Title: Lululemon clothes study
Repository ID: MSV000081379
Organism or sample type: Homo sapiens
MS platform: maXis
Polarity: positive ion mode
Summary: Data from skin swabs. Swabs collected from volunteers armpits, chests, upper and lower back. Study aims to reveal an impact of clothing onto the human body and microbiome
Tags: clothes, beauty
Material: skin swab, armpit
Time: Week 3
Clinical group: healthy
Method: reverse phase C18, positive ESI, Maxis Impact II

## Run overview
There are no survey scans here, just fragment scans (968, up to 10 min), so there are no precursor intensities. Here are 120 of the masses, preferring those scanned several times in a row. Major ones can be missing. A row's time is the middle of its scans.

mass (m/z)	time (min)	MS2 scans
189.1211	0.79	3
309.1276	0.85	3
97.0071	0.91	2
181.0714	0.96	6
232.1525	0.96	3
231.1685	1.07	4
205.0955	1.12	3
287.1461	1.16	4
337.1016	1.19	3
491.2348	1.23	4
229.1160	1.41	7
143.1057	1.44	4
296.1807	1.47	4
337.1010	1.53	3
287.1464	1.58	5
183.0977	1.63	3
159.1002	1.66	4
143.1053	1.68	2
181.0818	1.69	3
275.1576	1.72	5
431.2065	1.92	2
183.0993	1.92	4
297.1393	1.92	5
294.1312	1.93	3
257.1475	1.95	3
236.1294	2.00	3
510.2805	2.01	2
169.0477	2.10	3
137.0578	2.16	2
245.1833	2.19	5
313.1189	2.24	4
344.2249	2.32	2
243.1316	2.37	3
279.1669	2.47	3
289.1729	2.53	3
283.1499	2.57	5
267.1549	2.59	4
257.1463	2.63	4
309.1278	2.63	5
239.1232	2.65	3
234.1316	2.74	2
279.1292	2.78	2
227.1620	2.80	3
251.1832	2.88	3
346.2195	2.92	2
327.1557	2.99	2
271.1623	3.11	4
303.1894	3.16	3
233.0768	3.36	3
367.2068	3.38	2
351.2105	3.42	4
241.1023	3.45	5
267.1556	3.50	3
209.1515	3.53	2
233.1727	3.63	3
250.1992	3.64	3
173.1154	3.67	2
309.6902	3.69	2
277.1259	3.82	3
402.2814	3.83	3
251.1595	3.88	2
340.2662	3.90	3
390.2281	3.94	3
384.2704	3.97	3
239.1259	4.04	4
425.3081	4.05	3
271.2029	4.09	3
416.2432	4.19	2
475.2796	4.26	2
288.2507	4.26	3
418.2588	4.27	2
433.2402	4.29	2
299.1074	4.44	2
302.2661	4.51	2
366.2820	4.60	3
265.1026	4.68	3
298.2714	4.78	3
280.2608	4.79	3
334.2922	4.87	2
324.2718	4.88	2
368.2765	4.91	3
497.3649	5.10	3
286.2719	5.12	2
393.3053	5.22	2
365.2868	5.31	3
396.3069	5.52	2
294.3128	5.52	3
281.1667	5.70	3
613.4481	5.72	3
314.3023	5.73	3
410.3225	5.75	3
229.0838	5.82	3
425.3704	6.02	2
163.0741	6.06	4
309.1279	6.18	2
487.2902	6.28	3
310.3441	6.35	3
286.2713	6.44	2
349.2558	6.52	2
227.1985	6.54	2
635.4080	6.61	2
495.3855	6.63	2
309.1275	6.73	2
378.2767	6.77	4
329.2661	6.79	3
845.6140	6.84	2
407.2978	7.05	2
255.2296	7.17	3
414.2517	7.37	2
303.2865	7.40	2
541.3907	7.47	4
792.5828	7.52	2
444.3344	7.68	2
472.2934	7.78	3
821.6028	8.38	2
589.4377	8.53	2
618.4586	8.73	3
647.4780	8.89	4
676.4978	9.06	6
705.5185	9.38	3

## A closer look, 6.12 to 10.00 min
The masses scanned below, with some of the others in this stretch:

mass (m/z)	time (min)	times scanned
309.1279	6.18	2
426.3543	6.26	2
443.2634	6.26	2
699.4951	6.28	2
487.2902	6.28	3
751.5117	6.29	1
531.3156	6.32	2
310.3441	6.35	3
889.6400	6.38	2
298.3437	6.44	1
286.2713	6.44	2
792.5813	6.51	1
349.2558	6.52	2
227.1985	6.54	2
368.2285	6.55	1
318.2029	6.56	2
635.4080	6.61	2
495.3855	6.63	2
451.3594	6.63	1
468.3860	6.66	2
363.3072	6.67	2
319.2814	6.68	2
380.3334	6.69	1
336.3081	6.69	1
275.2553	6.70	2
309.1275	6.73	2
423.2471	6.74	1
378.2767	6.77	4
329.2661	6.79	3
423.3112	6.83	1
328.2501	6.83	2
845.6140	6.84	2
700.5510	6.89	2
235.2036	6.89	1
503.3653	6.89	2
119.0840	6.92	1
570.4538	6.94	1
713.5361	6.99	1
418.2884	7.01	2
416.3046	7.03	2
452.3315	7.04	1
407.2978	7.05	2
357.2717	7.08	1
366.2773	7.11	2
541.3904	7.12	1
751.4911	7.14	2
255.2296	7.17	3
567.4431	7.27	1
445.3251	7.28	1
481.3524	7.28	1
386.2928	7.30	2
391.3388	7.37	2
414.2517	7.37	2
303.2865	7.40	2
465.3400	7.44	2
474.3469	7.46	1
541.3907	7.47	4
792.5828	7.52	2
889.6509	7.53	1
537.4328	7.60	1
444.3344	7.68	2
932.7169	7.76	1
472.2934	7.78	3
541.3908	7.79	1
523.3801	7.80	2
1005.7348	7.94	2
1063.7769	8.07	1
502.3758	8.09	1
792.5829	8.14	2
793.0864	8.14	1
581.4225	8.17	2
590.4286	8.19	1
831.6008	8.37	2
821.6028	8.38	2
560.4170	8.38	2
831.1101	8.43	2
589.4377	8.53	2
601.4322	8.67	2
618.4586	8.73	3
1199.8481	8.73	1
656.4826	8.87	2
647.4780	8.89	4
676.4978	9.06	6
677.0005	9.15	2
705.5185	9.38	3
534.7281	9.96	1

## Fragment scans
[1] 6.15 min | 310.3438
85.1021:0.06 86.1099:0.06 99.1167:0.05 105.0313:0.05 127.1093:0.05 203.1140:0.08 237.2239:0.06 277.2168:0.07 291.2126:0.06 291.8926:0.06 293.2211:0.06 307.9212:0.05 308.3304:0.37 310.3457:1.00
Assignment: By mass alone: 99.1167 C7H15+, 85.1021 C6H13+. Candidate ion formulas, none certain: C21H44N+, score 0.08.

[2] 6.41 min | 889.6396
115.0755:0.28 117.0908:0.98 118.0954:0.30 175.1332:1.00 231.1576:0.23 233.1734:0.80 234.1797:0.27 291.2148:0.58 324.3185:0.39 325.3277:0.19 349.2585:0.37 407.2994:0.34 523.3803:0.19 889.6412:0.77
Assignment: [M+H]+ of C45H92O16; best candidate, uncertain: CC(O)COC(C)COC(C)COC(C)COC(C)COC(C)COC(C)COC(C)COC(C)COC(C)COC(C)COC(C)COC(C)COC(C)COC(C)CO.
Structure candidates for C45H92O16 [M+H]+, most likely first: CC(O)COC(C)COC(C)COC(C)COC(C)COC(C)COC(C)COC(C)COC(C)COC(C)COC(C)COC(C)COC(C)COC(C)COC(C)CO 64% | none of these 36%
Peak assignments: 889.6412 = C45H93O16+ precursor | 523.3803 = C27H55O9+ | 349.2585 = C18H37O6+ | 291.2148 = C15H31O5+ | 233.1734 = C12H25O4+ | 231.1576 = C12H23O4+ | 175.1332 = C9H19O3+ | 117.0908 = C6H13O2+ | 115.0755 = C6H11O2+

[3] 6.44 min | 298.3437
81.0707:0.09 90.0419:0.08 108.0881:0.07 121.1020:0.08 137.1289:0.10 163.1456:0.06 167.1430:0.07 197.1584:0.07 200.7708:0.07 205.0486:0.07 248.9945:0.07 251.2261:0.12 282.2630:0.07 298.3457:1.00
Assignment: By mass alone: 81.0707 C6H9+.

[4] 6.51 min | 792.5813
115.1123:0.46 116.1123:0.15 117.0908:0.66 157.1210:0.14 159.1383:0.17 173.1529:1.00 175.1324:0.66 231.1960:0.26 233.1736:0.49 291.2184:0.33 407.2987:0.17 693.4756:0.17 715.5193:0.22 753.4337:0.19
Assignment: No annotation.

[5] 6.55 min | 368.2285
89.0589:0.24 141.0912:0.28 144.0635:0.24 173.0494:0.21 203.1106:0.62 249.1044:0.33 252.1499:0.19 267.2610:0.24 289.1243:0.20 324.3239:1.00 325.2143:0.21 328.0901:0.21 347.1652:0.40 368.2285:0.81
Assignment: By mass alone: 89.0589 C4H9O2+.

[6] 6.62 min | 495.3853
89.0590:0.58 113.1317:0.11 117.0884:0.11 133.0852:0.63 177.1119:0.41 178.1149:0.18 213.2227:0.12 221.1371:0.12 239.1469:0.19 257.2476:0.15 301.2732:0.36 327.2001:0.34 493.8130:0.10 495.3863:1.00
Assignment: Likely formula C26H54O8 ([M+H]+, ion C26H55O8+).
Structure candidates for C26H54O8 [M+H]+, most likely first: Dodecylheptaglycol, CCCCCCCCCCCCOCCOCCOCCOCCOCCOCCOCCO 48% | none of these 52%
Peak assignments: 495.3863 = C26H55O8+ precursor | 327.2001 = C14H31O8+ | 301.2732 = C18H37O3+ | 257.2476 = C16H33O2+ | 239.1469 = C10H23O6+ | 221.1371 = C10H21O5+ | 213.2227 = C14H29O+ | 177.1119 = C8H17O4+ | 133.0852 = C6H13O3+ | 113.1317 = C8H17+ | 89.0590 = C4H9O2+

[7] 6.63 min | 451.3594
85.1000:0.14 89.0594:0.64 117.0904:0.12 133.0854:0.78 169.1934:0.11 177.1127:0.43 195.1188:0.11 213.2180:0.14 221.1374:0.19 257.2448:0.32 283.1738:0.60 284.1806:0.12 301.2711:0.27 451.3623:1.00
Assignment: Likely formula C24H50O7 ([M+H]+, ion C24H51O7+). Class: Organooxygen compounds.
Structure candidates for C24H50O7 [M+H]+, most likely first: Hexaethylene glycol monododecyl ether, CCCCCCCCCCCCOCCOCCOCCOCCOCCOCCO 46% | none of these 54%
Peak assignments: 451.3623 = C24H51O7+ precursor | 301.2711 = C18H37O3+ | 283.1738 = C12H27O7+ | 257.2448 = C16H33O2+ | 169.1934 = C12H25+ | 117.0904 = C6H13O2+ | 85.1000 = C6H13+

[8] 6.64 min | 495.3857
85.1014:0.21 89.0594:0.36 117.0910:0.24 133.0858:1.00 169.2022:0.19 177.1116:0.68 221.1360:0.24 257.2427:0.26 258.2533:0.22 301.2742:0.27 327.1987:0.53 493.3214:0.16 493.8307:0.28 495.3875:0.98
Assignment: Likely formula C26H54O8 ([M+H]+, ion C26H55O8+). Class: Organooxygen compounds.
Structure candidates for C26H54O8 [M+H]+, most likely first: Dodecylheptaglycol, CCCCCCCCCCCCOCCOCCOCCOCCOCCOCCOCCO 48% | none of these 52%
Peak assignments: 495.3875 = C26H55O8+ precursor | 327.1987 = C14H31O8+ | 301.2742 = C18H37O3+ | 221.1360 = C10H21O5+ | 177.1116 = C8H17O4+ | 133.0858 = C6H13O3+ | 117.0910 = C6H13O2+ | 89.0594 = C4H9O2+ | 85.1014 = C6H13+

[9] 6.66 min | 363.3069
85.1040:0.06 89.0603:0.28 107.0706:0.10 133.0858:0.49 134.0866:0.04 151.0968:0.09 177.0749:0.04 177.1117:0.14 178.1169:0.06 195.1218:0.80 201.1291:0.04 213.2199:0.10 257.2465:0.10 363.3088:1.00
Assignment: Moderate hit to 3,6,9,12-Tetraoxatetracosan-1-ol, CCCCCCCCCCCCOCCOCCOCCOCCO; C20H42O5 as [M+H]+. The formula is firmer than the structure. Chain, branch and double-bond positions are not determined.
Peak assignments: 363.3088 = C20H43O5+ precursor | 257.2465 = C16H33O2+ | 213.2199 = C14H29O+ | 195.1218 = C8H19O5+ | 151.0968 = C6H15O4+

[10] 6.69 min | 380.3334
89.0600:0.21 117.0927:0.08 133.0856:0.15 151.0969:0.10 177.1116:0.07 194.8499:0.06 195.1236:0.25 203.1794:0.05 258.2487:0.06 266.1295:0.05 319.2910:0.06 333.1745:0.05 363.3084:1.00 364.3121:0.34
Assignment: Elutes with scan 9, and together they fit one molecule, C20H42O5, as [M+H]+ there and [M+NH4]+ here. Likely 3,6,9,12-Tetraoxatetracosan-1-ol, CCCCCCCCCCCCOCCOCCOCCOCCO or a close isomer (C20H42O5, [M+NH4]+). This scan alone may not settle the call.
Peak assignments: 363.3084 = C20H43O5+ | 203.1794 = C15H23+ | 195.1236 = C8H19O5+ | 151.0969 = C6H15O4+ | 117.0927 = C6H13O2+

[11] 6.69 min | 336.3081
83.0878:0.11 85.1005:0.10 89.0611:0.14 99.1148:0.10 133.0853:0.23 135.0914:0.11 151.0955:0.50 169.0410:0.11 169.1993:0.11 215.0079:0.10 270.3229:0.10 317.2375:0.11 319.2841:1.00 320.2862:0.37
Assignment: Neutral losses: NH3 to 319.2841. By mass alone: 89.0611 C4H9O2+, 85.1005 C6H13+.

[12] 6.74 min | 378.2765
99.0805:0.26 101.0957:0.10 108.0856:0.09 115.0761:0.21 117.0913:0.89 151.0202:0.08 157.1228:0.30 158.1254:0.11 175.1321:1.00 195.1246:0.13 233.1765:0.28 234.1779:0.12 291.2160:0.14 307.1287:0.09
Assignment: Candidate ion formulas, none certain: C19H41NO4P+, score 0.12.

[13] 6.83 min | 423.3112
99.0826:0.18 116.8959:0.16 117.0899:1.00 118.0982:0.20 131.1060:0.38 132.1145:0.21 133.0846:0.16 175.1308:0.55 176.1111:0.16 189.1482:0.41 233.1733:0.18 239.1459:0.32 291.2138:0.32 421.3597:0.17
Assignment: By mass alone: 132.1145 C5H14N3O+, 118.0982 C4H12N3O+.

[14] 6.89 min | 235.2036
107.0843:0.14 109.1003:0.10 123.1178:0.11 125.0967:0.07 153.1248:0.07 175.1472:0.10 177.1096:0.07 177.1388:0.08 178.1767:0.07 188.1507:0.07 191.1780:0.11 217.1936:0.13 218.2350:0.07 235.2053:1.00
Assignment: Best ion formula, uncertain: C16H27O+.

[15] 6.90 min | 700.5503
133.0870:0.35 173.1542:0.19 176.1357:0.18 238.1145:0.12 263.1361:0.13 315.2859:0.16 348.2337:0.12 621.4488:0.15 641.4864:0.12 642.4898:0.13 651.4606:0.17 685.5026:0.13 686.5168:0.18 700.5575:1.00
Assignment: Unknown.

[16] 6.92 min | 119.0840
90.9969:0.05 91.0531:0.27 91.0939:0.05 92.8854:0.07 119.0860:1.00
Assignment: Ion formula C9H11+; adduct and structure open. Possibly formed in the source.
Peak assignments: 119.0860 = C9H11+ precursor | 91.0531 = C7H7+

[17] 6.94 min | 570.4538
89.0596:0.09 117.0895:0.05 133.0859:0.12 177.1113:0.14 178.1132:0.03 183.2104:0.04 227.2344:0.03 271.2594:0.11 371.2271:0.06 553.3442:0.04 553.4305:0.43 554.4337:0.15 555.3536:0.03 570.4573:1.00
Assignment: Likely formula C29H60O9 ([M+NH4]+, ion C29H64NO9+). Class: Organooxygen compounds.
Structure candidates for C29H60O9 [M+NH4]+, most likely first: CCCCCCCCCCCCCOCCOCCOCCOCCOCCOCCOCCOCCO 33% | CC(C)CCCCCCCCCCOCCOCCOCCOCCOCCOCCOCCOCCO 7% | none of these 60%
Peak assignments: 570.4573 = C29H64NO9+ precursor | 553.4305 = C29H61O9+ | 371.2271 = C16H35O9+ | 227.2344 = C15H31O+ | 183.2104 = C13H27+ | 177.1113 = C8H17O4+ | 133.0859 = C6H13O3+ | 117.0895 = C6H13O2+ | 89.0596 = C4H9O2+

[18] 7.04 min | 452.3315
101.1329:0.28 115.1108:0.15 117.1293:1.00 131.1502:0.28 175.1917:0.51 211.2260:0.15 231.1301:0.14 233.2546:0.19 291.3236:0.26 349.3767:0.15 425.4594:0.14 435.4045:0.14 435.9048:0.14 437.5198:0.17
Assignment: By mass alone: 117.1293 C7H17O+, 101.1329 C7H17+.

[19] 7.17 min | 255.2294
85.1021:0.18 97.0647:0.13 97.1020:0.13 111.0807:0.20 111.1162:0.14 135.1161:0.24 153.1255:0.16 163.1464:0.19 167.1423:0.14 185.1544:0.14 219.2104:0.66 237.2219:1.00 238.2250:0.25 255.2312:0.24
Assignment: Ion formula C16H31O2+; adduct and structure open.
Peak assignments: 255.2312 = C16H31O2+ precursor | 237.2219 = C16H29O+ | 219.2104 = C16H27+ | 185.1544 = C11H21O2+ | 167.1423 = C11H19O+ | 135.1161 = C10H15+ | 111.1162 = C8H15+ | 111.0807 = C7H11O+ | 97.1020 = C7H13+ | 97.0647 = C6H9O+ | 85.1021 = C6H13+

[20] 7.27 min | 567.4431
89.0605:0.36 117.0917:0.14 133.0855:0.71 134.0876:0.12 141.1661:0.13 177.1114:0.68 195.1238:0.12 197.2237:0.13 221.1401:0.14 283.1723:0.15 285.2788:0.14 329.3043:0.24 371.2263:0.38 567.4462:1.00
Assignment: Likely formula C30H62O9 ([M+H]+, ion C30H63O9+). Class: Organooxygen compounds.
Structure candidates for C30H62O9 [M+H]+, most likely first: CCCCCCCCCCCCCCOCCOCCOCCOCCOCCOCCOCCOCCO 49% | none of these 51%
Peak assignments: 567.4462 = C30H63O9+ precursor | 371.2263 = C16H35O9+ | 329.3043 = C20H41O3+ | 285.2788 = C18H37O2+ | 221.1401 = C10H21O5+ | 195.1238 = C8H19O5+ | 177.1114 = C8H17O4+ | 133.0855 = C6H13O3+ | 117.0917 = C6H13O2+ | 89.0605 = C4H9O2+

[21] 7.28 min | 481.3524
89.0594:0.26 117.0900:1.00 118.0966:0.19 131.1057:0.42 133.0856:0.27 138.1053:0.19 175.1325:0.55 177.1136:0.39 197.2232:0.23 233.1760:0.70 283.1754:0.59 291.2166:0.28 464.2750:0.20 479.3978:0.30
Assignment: By mass alone: 118.0966 C4H12N3O+, 89.0594 C4H9O2+.

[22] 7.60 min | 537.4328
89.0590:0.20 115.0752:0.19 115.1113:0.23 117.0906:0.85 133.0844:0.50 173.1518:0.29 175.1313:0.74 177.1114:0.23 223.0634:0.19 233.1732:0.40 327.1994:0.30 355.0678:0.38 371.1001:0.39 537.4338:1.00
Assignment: Likely formula C29H60O8 ([M+H]+, ion C29H61O8+).
Structure candidates for C29H60O8 [M+H]+, most likely first: CCCCCCCCCCCCCCCOCCOCCOCCOCCOCCOCCOCCO 26% | CC(C)CCCC(C)CCCC(C)CCOCCOCCOCCOCCOCCOCCOCCO 4% | none of these 70%
Peak assignments: 537.4338 = C29H61O8+ precursor | 327.1994 = C14H31O8+ | 233.1732 = C12H25O4+ | 175.1313 = C9H19O3+ | 173.1518 = C10H21O2+ | 117.0906 = C6H13O2+ | 115.1113 = C7H15O+ | 115.0752 = C6H11O2+

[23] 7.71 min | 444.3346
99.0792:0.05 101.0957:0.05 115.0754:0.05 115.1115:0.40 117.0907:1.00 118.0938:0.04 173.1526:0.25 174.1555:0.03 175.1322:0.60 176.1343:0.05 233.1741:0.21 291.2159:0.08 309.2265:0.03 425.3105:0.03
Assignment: Candidate ion formulas, none certain: C24H46NO6+, score 0.35.

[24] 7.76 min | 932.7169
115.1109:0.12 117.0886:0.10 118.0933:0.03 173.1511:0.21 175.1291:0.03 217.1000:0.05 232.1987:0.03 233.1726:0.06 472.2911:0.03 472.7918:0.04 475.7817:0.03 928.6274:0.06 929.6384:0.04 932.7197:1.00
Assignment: No annotation.

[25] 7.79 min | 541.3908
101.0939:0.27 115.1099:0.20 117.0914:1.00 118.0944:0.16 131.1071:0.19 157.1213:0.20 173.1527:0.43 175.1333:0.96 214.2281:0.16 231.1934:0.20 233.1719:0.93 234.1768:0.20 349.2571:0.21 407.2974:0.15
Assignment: [M+H]+ of C27H56O10, probably PPG (9), CC(O)COC(C)COC(C)COC(C)COC(C)COC(C)COC(C)COC(C)COC(C)CO. Class: Organooxygen compounds.
Structure candidates for C27H56O10 [M+H]+, most likely first: PPG (9), CC(O)COC(C)COC(C)COC(C)COC(C)COC(C)COC(C)COC(C)COC(C)CO 83% | none of these 17%
Peak assignments: 407.2974 = C21H43O7+ | 349.2571 = C18H37O6+ | 231.1934 = C13H27O3+ | 175.1333 = C9H19O3+ | 173.1527 = C10H21O2+ | 157.1213 = C9H17O2+ | 131.1071 = C7H15O2+ | 117.0914 = C6H13O2+

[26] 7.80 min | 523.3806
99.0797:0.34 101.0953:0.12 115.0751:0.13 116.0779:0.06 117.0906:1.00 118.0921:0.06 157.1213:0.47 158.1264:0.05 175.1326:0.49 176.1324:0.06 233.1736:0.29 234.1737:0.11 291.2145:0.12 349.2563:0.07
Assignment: Comes out with scan 25, and together they fit one molecule, C27H56O10, as [M+H]+ there and [M+H-H2O]+ here. So this ion is probably C27H55O9+.
Peak assignments: 349.2563 = C18H37O6+ | 291.2145 = C15H31O5+ | 233.1736 = C12H25O4+ | 175.1326 = C9H19O3+ | 157.1213 = C9H17O2+ | 117.0906 = C6H13O2+ | 115.0751 = C6H11O2+ | 101.0953 = C6H13O+ | 99.0797 = C6H11O+

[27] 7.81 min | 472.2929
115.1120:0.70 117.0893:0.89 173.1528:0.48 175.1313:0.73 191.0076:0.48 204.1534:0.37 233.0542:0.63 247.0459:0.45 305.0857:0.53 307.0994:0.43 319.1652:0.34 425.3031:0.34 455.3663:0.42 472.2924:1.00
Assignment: Candidate ion formulas, none certain: C24H42NO8+, score 0.11.

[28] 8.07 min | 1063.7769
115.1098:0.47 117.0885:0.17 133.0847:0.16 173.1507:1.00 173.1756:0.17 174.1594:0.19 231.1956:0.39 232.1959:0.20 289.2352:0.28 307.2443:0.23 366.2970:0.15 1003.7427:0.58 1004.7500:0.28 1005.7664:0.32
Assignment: By mass alone: 174.1594 C8H20N3O+, 173.1756 C8H21N4+.

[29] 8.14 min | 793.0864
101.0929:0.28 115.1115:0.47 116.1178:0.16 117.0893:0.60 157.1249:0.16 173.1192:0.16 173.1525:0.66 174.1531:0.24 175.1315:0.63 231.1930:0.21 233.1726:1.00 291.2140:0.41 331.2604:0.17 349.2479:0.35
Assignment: No confident match or formula.

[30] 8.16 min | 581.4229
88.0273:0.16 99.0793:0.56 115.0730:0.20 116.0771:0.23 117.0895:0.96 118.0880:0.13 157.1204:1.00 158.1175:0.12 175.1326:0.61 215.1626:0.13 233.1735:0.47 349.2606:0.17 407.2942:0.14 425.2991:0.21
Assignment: Best ion formula, uncertain: C30H61O10+. This scan alone may not settle the call.
Structure candidates, most likely first: PPG (10), CC(O)COC(C)COC(C)COC(C)COC(C)COC(C)COC(C)COC(C)COC(C)COC(C)CO as [M+H-H2O]+ 10% | CCC(C)(C)C(=O)OC(C)COC(C)COC(C)COC(C)COC(C)COC(C)COC(C)COC(C)CO as [M+H]+ 3% | none of these 87%
Peak assignments: 349.2606 = C18H37O6+ | 233.1735 = C12H25O4+ | 215.1626 = C12H23O3+ | 175.1326 = C9H19O3+ | 117.0895 = C6H13O2+ | 99.0793 = C6H11O+

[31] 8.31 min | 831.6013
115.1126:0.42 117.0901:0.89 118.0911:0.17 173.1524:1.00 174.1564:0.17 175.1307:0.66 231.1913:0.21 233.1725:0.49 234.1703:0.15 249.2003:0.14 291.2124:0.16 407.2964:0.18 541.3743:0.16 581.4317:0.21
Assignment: Best ion formula, uncertain: C42H87O15+. This scan alone may not settle the call.
Structure candidates for C42H86O15 [M+H]+, most likely first: CC(O)COC(C)COC(C)COC(C)COC(C)COC(C)COC(C)COC(C)COC(C)COC(C)COC(C)COC(C)COC(C)COC(C)CO 27% | none of these 73%
Peak assignments: 581.4317 = C30H61O10+ | 291.2124 = C22H27+ | 233.1725 = C12H25O4+ | 173.1524 = C10H21O2+ | 117.0901 = C6H13O2+ | 115.1126 = C7H15O+

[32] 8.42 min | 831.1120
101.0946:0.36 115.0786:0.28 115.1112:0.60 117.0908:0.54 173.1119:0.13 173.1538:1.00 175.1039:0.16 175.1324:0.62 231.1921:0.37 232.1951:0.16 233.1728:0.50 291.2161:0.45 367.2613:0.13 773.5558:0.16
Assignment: Unassigned.

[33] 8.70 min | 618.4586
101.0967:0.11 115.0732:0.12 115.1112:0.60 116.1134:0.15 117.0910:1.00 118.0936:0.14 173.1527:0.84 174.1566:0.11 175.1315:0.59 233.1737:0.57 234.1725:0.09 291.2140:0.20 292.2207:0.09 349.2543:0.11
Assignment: Unassigned.

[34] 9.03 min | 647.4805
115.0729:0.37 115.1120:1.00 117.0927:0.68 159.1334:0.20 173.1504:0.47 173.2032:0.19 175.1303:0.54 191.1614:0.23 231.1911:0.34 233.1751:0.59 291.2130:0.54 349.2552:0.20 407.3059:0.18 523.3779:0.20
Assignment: By mass alone: 173.2032 C10H25N2+, 117.0927 C6H13O2+.

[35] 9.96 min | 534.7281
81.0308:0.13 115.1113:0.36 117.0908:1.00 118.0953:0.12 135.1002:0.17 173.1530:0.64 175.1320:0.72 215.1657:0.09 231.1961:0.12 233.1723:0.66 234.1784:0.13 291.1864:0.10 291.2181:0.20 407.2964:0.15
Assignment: By mass alone: 135.1002 C6H15O3+.

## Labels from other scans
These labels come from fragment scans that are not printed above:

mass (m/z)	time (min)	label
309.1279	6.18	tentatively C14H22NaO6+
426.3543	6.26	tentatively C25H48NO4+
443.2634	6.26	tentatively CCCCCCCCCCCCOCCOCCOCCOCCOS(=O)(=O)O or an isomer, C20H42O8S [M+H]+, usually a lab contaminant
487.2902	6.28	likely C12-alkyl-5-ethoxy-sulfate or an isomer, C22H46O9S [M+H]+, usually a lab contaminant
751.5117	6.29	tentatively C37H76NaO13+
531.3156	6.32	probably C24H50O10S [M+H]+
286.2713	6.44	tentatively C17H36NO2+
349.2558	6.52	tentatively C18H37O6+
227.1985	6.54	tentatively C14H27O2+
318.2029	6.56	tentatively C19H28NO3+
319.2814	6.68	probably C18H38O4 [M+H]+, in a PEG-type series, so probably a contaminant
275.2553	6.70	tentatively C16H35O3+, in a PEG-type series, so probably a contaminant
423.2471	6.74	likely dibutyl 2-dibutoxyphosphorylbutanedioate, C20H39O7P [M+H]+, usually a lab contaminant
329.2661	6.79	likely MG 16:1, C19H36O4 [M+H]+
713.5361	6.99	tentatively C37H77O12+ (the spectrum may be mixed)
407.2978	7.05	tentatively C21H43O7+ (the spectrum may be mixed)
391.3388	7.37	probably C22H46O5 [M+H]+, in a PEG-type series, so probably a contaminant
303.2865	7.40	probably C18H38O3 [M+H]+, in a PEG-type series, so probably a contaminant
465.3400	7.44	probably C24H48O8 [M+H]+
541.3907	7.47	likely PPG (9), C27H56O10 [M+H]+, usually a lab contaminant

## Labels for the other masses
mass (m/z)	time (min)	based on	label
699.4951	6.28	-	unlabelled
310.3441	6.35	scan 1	unlabelled
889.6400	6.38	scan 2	tentatively CC(O)COC(C)COC(C)COC(C)COC(C)COC(C)COC(C)COC(C)COC(C)COC(C)COC(C)COC(C)COC(C)COC(C)COC(C)CO, C45H92O16 [M+H]+, usually a lab contaminant
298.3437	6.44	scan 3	unlabelled
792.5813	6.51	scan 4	unlabelled
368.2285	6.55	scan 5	unlabelled
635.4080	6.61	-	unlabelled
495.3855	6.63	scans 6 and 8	probably C26H54O8 [M+H]+, in a PEG-type series, so probably a contaminant
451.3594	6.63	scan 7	probably C24H50O7 [M+H]+, in a PEG-type series, so probably a contaminant
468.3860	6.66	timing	probably [M+NH4]+ of the molecule that gives 451.3594 (C24H50O7), in a PEG-type series, so probably a contaminant
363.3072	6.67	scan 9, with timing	probably [M+H]+ of the molecule that gives 380.3334 (likely 3,6,9,12-Tetraoxatetracosan-1-ol or an isomer), usually a lab contaminant
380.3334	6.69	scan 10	likely 3,6,9,12-Tetraoxatetracosan-1-ol or an isomer, C20H42O5 [M+NH4]+, usually a lab contaminant
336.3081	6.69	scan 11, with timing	probably [M+NH4]+ of the molecule that gives 319.2814 (C18H38O4), in a PEG-type series, so probably a contaminant
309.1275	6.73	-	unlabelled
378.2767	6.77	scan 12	unlabelled
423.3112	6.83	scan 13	unlabelled
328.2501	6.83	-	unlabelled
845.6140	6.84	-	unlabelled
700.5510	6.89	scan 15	unlabelled
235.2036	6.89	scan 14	tentatively C16H27O+
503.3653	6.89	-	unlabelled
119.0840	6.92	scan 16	probably C9H11+
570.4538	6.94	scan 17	probably C29H60O9 [M+NH4]+
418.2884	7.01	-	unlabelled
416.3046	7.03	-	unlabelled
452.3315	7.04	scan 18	unlabelled
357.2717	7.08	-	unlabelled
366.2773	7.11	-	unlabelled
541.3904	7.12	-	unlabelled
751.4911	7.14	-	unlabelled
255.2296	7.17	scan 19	C16H31O2+
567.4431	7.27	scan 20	probably C30H62O9 [M+H]+
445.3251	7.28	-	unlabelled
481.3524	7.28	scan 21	unlabelled
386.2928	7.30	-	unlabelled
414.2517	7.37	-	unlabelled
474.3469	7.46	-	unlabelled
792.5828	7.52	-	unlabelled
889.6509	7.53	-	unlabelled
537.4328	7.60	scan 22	probably C29H60O8 [M+H]+
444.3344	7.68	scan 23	unlabelled
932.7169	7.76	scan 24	unlabelled
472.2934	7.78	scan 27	unlabelled
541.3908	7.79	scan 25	likely PPG (9), C27H56O10 [M+H]+, usually a lab contaminant
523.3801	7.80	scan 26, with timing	probably [M+H-H2O]+ of the molecule that gives 541.3908 (likely PPG (9)), usually a lab contaminant
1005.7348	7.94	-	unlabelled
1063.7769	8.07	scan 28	unlabelled
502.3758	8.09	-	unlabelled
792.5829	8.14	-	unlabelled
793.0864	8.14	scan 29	unlabelled
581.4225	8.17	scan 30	tentatively C30H61O10+
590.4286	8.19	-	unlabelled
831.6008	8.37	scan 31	tentatively C42H87O15+
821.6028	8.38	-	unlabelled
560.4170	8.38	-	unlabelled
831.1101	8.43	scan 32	unlabelled
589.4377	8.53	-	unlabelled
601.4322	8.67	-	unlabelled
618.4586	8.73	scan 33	unlabelled
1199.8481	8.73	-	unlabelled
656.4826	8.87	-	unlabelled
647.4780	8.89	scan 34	unlabelled
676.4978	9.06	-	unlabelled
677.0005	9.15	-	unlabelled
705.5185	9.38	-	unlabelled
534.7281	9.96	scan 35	unlabelled

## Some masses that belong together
- At 6.63 min, 2 masses probably come from one molecule, C24H50O7, in a PEG-type series, so probably a contaminant: 451.3594 [M+H]+ and 468.3860 [M+NH4]+.
- At 6.68 min, 2 masses probably come from one molecule, C18H38O4, in a PEG-type series, so probably a contaminant: 319.2814 [M+H]+ and 336.3081 [M+NH4]+.
- At 6.69 min, 2 masses probably come from one molecule, likely 3,6,9,12-Tetraoxatetracosan-1-ol or an isomer (C20H42O5), usually a lab contaminant: 380.3334 [M+NH4]+ and 363.3072 [M+H]+.
- At 7.79 min, 2 masses probably come from one molecule, likely PPG (9) (C27H56O10), usually a lab contaminant: 541.3908 [M+H]+ and 523.3801 [M+H-H2O]+.